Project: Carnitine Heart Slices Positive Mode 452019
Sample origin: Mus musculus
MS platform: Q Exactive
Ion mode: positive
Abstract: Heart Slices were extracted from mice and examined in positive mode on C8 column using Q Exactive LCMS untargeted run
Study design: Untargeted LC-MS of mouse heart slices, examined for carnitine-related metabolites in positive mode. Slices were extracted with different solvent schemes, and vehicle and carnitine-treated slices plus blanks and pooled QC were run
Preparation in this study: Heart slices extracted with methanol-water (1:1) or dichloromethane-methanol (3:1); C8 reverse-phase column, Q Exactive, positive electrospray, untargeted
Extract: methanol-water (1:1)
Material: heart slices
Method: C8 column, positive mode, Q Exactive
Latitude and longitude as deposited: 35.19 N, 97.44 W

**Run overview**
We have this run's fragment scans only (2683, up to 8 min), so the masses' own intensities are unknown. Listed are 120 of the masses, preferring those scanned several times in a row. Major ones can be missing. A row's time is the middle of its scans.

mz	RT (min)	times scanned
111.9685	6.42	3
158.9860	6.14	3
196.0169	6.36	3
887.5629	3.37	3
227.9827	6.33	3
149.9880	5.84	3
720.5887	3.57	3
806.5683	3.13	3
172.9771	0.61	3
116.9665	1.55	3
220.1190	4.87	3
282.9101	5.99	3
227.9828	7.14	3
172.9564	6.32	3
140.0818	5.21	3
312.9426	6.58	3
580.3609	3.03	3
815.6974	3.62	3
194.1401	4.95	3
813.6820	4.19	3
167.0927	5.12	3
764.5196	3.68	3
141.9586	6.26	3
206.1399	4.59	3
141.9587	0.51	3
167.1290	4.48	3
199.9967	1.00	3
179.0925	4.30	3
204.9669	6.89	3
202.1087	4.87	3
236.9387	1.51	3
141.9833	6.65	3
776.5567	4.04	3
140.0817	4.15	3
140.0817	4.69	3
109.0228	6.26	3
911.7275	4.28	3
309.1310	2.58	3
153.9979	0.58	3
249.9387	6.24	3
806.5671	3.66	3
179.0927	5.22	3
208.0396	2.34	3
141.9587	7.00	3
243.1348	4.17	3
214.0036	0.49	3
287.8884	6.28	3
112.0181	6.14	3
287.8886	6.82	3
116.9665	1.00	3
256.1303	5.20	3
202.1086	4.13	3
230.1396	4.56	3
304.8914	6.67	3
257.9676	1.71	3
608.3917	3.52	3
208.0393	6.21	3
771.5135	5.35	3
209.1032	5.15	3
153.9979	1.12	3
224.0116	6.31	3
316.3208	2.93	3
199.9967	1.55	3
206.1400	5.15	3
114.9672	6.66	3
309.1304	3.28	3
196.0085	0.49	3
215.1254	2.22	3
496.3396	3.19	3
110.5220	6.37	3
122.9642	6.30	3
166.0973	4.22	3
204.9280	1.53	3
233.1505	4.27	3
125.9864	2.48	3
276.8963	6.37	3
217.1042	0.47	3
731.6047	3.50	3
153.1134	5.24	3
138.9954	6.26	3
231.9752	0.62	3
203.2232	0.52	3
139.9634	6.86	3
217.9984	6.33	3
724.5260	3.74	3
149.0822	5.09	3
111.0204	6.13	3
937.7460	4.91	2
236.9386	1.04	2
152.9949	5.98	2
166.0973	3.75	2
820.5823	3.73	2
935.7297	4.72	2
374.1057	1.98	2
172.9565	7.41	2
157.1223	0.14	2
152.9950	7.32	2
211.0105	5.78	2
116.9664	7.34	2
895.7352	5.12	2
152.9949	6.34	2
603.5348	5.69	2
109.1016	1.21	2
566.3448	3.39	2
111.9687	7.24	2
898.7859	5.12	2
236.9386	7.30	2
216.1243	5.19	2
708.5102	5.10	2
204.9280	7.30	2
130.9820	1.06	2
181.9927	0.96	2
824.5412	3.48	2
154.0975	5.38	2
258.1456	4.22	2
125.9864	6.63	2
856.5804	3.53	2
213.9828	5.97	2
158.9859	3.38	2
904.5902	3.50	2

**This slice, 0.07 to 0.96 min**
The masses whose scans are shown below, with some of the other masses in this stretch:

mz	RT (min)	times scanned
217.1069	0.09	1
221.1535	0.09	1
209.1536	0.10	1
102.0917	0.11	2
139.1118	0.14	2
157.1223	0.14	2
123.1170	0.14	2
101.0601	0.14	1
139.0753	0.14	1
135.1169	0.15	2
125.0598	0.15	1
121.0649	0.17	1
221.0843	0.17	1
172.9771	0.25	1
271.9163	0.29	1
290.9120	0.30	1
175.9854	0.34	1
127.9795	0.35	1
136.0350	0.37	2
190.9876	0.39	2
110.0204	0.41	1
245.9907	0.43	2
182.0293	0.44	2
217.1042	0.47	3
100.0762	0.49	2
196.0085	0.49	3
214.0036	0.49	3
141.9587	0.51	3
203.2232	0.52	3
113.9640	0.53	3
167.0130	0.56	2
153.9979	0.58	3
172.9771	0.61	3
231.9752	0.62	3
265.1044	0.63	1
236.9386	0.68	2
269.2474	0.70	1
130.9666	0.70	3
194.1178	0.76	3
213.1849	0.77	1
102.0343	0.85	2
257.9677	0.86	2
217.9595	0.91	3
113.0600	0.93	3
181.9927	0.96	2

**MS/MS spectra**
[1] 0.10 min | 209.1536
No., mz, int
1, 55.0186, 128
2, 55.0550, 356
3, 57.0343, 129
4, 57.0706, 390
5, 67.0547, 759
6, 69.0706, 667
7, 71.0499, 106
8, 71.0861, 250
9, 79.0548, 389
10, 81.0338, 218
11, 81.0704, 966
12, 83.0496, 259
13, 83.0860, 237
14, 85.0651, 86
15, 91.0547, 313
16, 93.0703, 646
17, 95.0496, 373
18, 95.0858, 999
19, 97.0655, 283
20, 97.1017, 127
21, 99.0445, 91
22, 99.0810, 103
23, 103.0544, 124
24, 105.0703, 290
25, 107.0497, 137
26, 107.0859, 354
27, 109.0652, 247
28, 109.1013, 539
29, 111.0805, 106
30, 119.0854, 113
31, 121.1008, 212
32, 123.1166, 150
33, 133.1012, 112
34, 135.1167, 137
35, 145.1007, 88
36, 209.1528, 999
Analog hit: FA 18:3;O | [M+H-H2O]+ | delta -68.0626 | -C5H8. Ion formula C13H21O2+. Treat the relationship as a lead only.
Fragment ions: m/z 55.0550 C4H7+ loss of C9H14O2 | m/z 57.0343 C3H5O+ loss of C10H16O | m/z 57.0706 C4H9+ loss of C9H12O2 | m/z 67.0547 C5H7+ loss of C8H14O2 | m/z 69.0706 C5H9+ loss of C8H12O2 | m/z 71.0861 C5H11+ loss of C8H10O2 | m/z 79.0548 C6H7+ loss of C7H14O2 | m/z 81.0338 C5H5O+ loss of C8H16O | m/z 81.0704 C6H9+ loss of C7H12O2 | m/z 83.0496 C5H7O+ loss of C8H14O | m/z 83.0860 C6H11+ loss of C7H10O2 | m/z 91.0547 C7H7+ loss of C6H14O2 | m/z 93.0703 C7H9+ loss of C6H12O2 | m/z 95.0496 C6H7O+ loss of C7H14O | m/z 95.0858 C7H11+ loss of C6H10O2 | m/z 97.0655 C6H9O+ loss of C7H12O | m/z 97.1017 C7H13+ loss of C6H8O2 | m/z 99.0810 C6H11O+ loss of C7H10O | m/z 103.0544 C8H7+ | m/z 105.0703 C8H9+ loss of C5H12O2 | m/z 107.0859 C8H11+ loss of C5H10O2 | m/z 109.0652 C7H9O+ loss of C6H12O | m/z 109.1013 C8H13+ loss of C5H8O2 | m/z 111.0805 C7H11O+ loss of C6H10O | m/z 119.0854 C9H11+ loss of C4H10O2 | m/z 121.1008 C9H13+ loss of C4H8O2 | m/z 123.1166 C9H15+ loss of C4H6O2 | m/z 133.1012 C10H13+ loss of C3H8O2 | m/z 135.1167 C10H15+ loss of C3H6O2 | m/z 209.1528 C13H21O2+ precursor

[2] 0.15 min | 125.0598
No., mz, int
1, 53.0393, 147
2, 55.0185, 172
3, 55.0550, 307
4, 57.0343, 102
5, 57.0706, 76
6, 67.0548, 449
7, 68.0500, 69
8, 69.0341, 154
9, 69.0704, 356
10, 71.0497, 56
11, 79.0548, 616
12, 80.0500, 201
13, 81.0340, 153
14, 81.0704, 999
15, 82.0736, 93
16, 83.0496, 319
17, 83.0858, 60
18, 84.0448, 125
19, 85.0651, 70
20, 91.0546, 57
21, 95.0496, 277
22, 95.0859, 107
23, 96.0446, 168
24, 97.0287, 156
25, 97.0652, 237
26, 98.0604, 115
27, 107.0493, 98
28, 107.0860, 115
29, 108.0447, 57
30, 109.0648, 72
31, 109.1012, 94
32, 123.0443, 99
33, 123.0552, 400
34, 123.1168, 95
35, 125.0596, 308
Likely formula C7H8O2 ([M+H]+, ion C7H9O2+). (p = 0.76).
Ranked candidates for C7H8O2 [M+H]+: Gastrodigenin, OCc1ccc(O)cc1 0.08 | Methylhydroquinone, Cc1cc(O)ccc1O 0.07 | 3-hydroxybenzyl alcohol, OCc1cccc(O)c1 0.04 | Salicyl alcohol, OCc1ccccc1O 0.03 | something else 0.78
Fragment ions: m/z 53.0393 C4H5+ loss of C3H4O2 | m/z 55.0185 C3H3O+ loss of C4H6O | m/z 55.0550 C4H7+ loss of C3H2O2 | m/z 57.0343 C3H5O+ loss of C4H4O | m/z 67.0548 C5H7+ loss of C2H2O2 | m/z 69.0341 C4H5O+ loss of C3H4O | m/z 69.0704 C5H9+ loss of C2O2 | m/z 71.0497 C4H7O+ loss of C3H2O | m/z 79.0548 C6H7+ loss of CH2O2 | m/z 81.0340 C5H5O+ loss of C2H4O | m/z 81.0704 C6H9+ loss of CO2 | m/z 83.0496 C5H7O+ loss of C2H2O | m/z 95.0496 C6H7O+ loss of CH2O | m/z 97.0287 C5H5O2+ loss of C2H4 | m/z 97.0652 C6H9O+ loss of CO | m/z 107.0493 C7H7O+ loss of H2O | m/z 125.0596 C7H9O2+ precursor

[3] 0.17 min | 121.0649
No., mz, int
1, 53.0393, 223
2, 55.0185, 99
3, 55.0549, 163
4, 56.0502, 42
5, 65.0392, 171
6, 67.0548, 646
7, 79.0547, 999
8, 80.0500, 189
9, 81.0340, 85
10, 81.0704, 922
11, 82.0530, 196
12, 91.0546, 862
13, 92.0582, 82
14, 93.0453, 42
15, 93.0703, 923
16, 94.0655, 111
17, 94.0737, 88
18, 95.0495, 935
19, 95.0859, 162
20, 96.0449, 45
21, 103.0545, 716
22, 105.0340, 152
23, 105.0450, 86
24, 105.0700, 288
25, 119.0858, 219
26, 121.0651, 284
The ion is C8H9O+. (p = 1.00). Class: Benzene and substituted derivatives.
Fragment ions: m/z 53.0393 C4H5+ loss of C4H4O | m/z 55.0185 C3H3O+ loss of C5H6 | m/z 55.0549 C4H7+ loss of C4H2O | m/z 65.0392 C5H5+ loss of C3H4O | m/z 67.0548 C5H7+ loss of C3H2O | m/z 79.0547 C6H7+ loss of C2H2O | m/z 81.0340 C5H5O+ loss of C3H4 | m/z 91.0546 C7H7+ loss of CH2O | m/z 93.0703 C7H9+ loss of CO | m/z 95.0495 C6H7O+ loss of C2H2 | m/z 103.0545 C8H7+ loss of H2O | m/z 105.0340 C7H5O+ loss of CH4 | m/z 121.0651 C8H9O+ precursor

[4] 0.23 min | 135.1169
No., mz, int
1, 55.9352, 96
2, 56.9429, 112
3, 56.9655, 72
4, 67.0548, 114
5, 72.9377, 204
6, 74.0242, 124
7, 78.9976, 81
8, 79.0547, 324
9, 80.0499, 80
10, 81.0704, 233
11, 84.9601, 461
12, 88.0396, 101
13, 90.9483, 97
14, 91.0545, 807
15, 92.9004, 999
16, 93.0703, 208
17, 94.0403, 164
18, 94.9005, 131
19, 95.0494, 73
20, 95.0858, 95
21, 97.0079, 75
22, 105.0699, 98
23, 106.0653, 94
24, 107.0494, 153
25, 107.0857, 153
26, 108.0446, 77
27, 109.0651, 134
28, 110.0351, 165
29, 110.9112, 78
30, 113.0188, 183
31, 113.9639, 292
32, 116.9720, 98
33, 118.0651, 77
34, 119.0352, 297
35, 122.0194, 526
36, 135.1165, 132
The ion is C10H15+. Much of the strong signal is not assigned to this ion.

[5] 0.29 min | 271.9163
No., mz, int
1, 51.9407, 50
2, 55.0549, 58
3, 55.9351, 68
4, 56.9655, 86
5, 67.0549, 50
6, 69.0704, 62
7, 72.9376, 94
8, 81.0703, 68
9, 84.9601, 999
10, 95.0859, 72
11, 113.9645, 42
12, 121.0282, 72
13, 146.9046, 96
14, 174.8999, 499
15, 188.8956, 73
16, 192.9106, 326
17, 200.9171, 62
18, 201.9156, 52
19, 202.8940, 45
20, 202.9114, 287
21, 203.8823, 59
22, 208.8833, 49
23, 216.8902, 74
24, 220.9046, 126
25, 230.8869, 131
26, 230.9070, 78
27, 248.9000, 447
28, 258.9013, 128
Likely inorganic or metal-containing ion. (p = 0.80)

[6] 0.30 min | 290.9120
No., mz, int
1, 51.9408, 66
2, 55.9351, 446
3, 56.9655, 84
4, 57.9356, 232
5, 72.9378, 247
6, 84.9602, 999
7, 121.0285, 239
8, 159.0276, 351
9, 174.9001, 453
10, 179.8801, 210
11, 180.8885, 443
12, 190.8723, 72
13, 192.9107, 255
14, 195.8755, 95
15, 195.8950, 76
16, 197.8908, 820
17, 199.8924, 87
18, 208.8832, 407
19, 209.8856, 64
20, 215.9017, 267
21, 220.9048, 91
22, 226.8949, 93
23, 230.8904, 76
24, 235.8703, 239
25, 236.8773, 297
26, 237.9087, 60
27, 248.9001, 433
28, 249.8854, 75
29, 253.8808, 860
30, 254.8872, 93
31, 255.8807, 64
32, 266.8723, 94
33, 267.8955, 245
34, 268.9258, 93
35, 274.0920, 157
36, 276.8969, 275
Likely inorganic or metal-containing ion. (p = 0.80)

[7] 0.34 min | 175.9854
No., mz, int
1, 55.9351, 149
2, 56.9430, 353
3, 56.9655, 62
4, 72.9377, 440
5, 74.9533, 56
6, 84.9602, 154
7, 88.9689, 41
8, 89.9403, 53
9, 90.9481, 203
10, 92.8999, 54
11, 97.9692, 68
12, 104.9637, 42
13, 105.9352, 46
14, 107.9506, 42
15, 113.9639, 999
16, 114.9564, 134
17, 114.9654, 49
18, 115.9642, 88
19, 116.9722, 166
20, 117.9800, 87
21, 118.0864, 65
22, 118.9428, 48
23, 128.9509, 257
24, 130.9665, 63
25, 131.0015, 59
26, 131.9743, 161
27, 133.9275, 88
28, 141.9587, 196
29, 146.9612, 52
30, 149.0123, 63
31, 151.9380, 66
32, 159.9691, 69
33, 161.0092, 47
Likely inorganic or metal-containing ion. (p = 0.80)

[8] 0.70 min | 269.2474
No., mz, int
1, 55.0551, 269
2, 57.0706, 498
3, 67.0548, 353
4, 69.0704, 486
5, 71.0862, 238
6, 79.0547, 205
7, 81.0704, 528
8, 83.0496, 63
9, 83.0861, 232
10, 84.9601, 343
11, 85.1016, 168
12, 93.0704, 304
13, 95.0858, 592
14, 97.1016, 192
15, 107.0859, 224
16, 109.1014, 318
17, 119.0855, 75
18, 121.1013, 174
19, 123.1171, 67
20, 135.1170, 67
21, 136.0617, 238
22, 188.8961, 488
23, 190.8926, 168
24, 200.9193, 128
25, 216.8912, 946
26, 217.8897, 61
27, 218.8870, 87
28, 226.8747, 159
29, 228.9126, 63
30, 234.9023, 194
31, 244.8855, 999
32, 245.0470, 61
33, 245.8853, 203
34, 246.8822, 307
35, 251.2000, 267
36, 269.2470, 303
The ion is C17H33O2+. (p = 0.92).
Fragment ions: m/z 55.0551 C4H7+ | m/z 57.0706 C4H9+ | m/z 67.0548 C5H7+ | m/z 69.0704 C5H9+ | m/z 71.0862 C5H11+ loss of C12H22O2 | m/z 79.0547 C6H7+ | m/z 81.0704 C6H9+ loss of C11H24O2 | m/z 83.0496 C5H7O+ loss of C12H26O | m/z 83.0861 C6H11+ loss of C11H22O2 | m/z 85.1016 C6H13+ loss of C11H20O2 | m/z 93.0704 C7H9+ | m/z 95.0858 C7H11+ loss of C10H22O2 | m/z 97.1016 C7H13+ loss of C10H20O2 | m/z 107.0859 C8H11+ | m/z 109.1014 C8H13+ loss of C9H20O2 | m/z 119.0855 C9H11+ | m/z 121.1013 C9H13+ | m/z 123.1171 C9H15+ loss of C8H18O2 | m/z 135.1170 C10H15+ | m/z 269.2470 C17H33O2+ precursor

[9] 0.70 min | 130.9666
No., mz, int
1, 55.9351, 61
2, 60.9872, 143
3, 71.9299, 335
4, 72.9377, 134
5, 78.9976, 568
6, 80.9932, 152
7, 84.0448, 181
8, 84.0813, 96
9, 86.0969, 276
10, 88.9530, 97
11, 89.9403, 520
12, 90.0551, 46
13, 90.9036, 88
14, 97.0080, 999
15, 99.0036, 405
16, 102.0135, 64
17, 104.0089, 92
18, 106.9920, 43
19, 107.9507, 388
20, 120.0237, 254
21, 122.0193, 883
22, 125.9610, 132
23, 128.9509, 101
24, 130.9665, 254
Reads as iron adduct ion (FeC2H5NO2+). A better scan would help confirm this. (p = 0.95)

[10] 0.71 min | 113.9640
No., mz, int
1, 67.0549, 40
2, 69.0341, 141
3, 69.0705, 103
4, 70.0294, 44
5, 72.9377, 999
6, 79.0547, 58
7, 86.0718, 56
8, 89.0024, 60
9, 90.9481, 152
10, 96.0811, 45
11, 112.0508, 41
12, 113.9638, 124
Reads as iron adduct ion (FeC2H4NO+). A better scan would help confirm this. (p = 0.95)

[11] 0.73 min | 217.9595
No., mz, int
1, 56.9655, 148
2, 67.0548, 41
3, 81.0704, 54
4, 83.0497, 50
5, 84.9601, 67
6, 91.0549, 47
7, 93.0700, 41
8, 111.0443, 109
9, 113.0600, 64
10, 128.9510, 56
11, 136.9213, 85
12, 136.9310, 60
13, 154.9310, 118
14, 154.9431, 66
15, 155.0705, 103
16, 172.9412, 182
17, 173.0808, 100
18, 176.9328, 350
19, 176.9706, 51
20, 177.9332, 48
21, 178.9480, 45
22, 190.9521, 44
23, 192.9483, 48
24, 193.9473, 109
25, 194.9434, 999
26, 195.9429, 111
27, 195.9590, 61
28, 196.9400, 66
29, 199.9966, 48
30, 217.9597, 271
Likely inorganic or metal-containing ion. (p = 0.80)

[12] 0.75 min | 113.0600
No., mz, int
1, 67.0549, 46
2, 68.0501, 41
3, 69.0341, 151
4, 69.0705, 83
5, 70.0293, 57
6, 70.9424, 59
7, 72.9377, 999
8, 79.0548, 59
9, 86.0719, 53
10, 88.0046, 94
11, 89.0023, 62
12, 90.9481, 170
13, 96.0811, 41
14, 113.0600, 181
Best ion formula, uncertain: C6H9O2+. Possibly formed in the source. Much of the strong signal is not assigned to this ion.

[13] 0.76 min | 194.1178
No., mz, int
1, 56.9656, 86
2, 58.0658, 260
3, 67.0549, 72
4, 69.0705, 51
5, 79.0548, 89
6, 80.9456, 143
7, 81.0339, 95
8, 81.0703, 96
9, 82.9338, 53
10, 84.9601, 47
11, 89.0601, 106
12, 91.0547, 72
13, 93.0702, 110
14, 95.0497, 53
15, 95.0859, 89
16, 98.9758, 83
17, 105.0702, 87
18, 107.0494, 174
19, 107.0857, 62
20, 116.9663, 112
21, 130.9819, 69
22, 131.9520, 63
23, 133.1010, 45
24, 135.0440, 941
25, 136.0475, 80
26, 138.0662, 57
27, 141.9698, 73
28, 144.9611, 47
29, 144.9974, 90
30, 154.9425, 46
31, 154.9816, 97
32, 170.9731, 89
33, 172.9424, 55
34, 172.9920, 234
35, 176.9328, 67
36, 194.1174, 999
Likely formula C11H15NO2 ([M+H]+, ion C11H16NO2+). (p = 0.78).
Fragment ions: m/z 58.0658 C3H8N+ loss of C8H8O2 | m/z 67.0549 C5H7+ loss of C6H9NO2 | m/z 69.0705 C5H9+ loss of C6H7NO2 | m/z 79.0548 C6H7+ loss of C5H9NO2 | m/z 81.0339 C5H5O+ loss of C6H11NO | m/z 81.0703 C6H9+ loss of C5H7NO2 | m/z 91.0547 C7H7+ loss of C4H9NO2 | m/z 93.0702 C7H9+ loss of C4H7NO2 | m/z 95.0497 C6H7O+ loss of C5H9NO | m/z 95.0859 C7H11+ loss of C4H5NO2 | m/z 105.0702 C8H9+ loss of C3H7NO2 | m/z 107.0494 C7H7O+ loss of C4H9NO | m/z 107.0857 C8H11+ loss of C3H5NO2 | m/z 133.1010 C10H13+ loss of CH3NO2 | m/z 135.0440 C8H7O2+ loss of C3H9N | m/z 194.1174 C11H16NO2+ precursor

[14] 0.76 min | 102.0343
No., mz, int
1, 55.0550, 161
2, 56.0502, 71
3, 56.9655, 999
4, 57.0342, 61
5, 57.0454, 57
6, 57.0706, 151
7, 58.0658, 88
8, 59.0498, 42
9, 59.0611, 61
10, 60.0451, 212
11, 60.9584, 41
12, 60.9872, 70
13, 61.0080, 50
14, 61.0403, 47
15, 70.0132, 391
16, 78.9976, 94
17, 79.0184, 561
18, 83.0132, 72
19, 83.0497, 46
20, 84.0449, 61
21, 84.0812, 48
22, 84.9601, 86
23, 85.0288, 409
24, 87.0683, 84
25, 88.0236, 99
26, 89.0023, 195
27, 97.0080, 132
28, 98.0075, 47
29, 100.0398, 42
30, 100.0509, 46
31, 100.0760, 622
Not annotated.

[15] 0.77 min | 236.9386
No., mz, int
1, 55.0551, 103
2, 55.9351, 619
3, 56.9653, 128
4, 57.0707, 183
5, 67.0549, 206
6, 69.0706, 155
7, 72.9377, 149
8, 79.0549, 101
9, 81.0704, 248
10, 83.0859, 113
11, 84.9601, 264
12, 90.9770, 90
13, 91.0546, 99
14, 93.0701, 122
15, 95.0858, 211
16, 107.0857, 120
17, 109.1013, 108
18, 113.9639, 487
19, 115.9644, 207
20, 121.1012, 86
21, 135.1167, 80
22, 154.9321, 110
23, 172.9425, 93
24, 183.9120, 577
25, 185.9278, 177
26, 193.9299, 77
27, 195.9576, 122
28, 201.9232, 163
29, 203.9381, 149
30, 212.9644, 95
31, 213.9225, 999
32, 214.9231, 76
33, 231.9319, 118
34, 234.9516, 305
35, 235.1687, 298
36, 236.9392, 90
Likely inorganic or metal-containing ion. A better scan would help confirm this. (p = 0.78)

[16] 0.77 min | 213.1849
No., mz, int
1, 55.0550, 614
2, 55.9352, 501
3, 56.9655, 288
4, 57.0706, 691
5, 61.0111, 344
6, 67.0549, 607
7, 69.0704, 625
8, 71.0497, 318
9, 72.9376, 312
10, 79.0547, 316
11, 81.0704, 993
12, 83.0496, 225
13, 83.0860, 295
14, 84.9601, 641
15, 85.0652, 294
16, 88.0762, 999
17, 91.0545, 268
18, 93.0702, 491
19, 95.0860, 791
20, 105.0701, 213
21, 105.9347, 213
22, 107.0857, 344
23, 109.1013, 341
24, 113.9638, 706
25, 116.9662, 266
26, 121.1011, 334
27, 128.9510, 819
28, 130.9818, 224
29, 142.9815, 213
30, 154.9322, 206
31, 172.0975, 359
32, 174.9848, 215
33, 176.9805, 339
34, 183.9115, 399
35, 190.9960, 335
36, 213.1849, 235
Likely formula C13H24O2 ([M+H]+, ion C13H25O2+).

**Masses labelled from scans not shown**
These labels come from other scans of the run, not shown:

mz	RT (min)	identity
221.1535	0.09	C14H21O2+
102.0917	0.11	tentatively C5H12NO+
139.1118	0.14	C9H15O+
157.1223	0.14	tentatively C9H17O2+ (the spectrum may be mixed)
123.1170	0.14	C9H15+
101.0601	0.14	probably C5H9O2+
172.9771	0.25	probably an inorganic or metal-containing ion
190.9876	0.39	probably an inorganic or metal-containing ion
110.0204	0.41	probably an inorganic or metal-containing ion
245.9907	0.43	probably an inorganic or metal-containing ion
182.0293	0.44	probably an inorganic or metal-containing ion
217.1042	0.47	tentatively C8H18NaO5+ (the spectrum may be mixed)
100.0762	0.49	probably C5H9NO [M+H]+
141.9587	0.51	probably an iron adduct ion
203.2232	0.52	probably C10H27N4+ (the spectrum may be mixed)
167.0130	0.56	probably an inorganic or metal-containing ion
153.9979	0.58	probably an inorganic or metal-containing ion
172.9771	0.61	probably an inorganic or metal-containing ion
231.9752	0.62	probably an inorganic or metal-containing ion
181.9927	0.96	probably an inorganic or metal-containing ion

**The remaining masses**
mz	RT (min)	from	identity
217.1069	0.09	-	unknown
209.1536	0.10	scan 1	C13H21O2+
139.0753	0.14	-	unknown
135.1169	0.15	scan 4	probably C10H15+ (the spectrum may be mixed)
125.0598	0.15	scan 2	probably C7H8O2 [M+H]+
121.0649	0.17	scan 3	C8H9O+
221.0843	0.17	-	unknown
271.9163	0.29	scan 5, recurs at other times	probably an inorganic or metal-containing ion (perhaps background, or a peak's tail)
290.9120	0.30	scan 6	probably an inorganic or metal-containing ion
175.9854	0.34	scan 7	probably an inorganic or metal-containing ion
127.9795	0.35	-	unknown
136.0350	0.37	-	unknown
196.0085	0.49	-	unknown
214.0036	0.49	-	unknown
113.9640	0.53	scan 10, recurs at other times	probably an iron adduct ion (perhaps background, or a peak's tail)
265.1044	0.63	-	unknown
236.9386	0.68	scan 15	probably an inorganic or metal-containing ion
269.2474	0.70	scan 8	C17H33O2+
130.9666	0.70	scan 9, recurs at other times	probably an iron adduct ion (perhaps background, or a peak's tail)
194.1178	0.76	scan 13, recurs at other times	probably C11H15NO2 [M+H]+ (perhaps background, or a peak's tail)
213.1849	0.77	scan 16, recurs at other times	probably C13H24O2 [M+H]+ (perhaps background, or a peak's tail)
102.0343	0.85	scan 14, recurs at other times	unknown (perhaps background, or a peak's tail)
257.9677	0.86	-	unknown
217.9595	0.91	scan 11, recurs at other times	probably an inorganic or metal-containing ion (perhaps background, or a peak's tail)
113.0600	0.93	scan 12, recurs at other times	tentatively C6H9O2+ (the spectrum may be mixed) (perhaps background, or a peak's tail)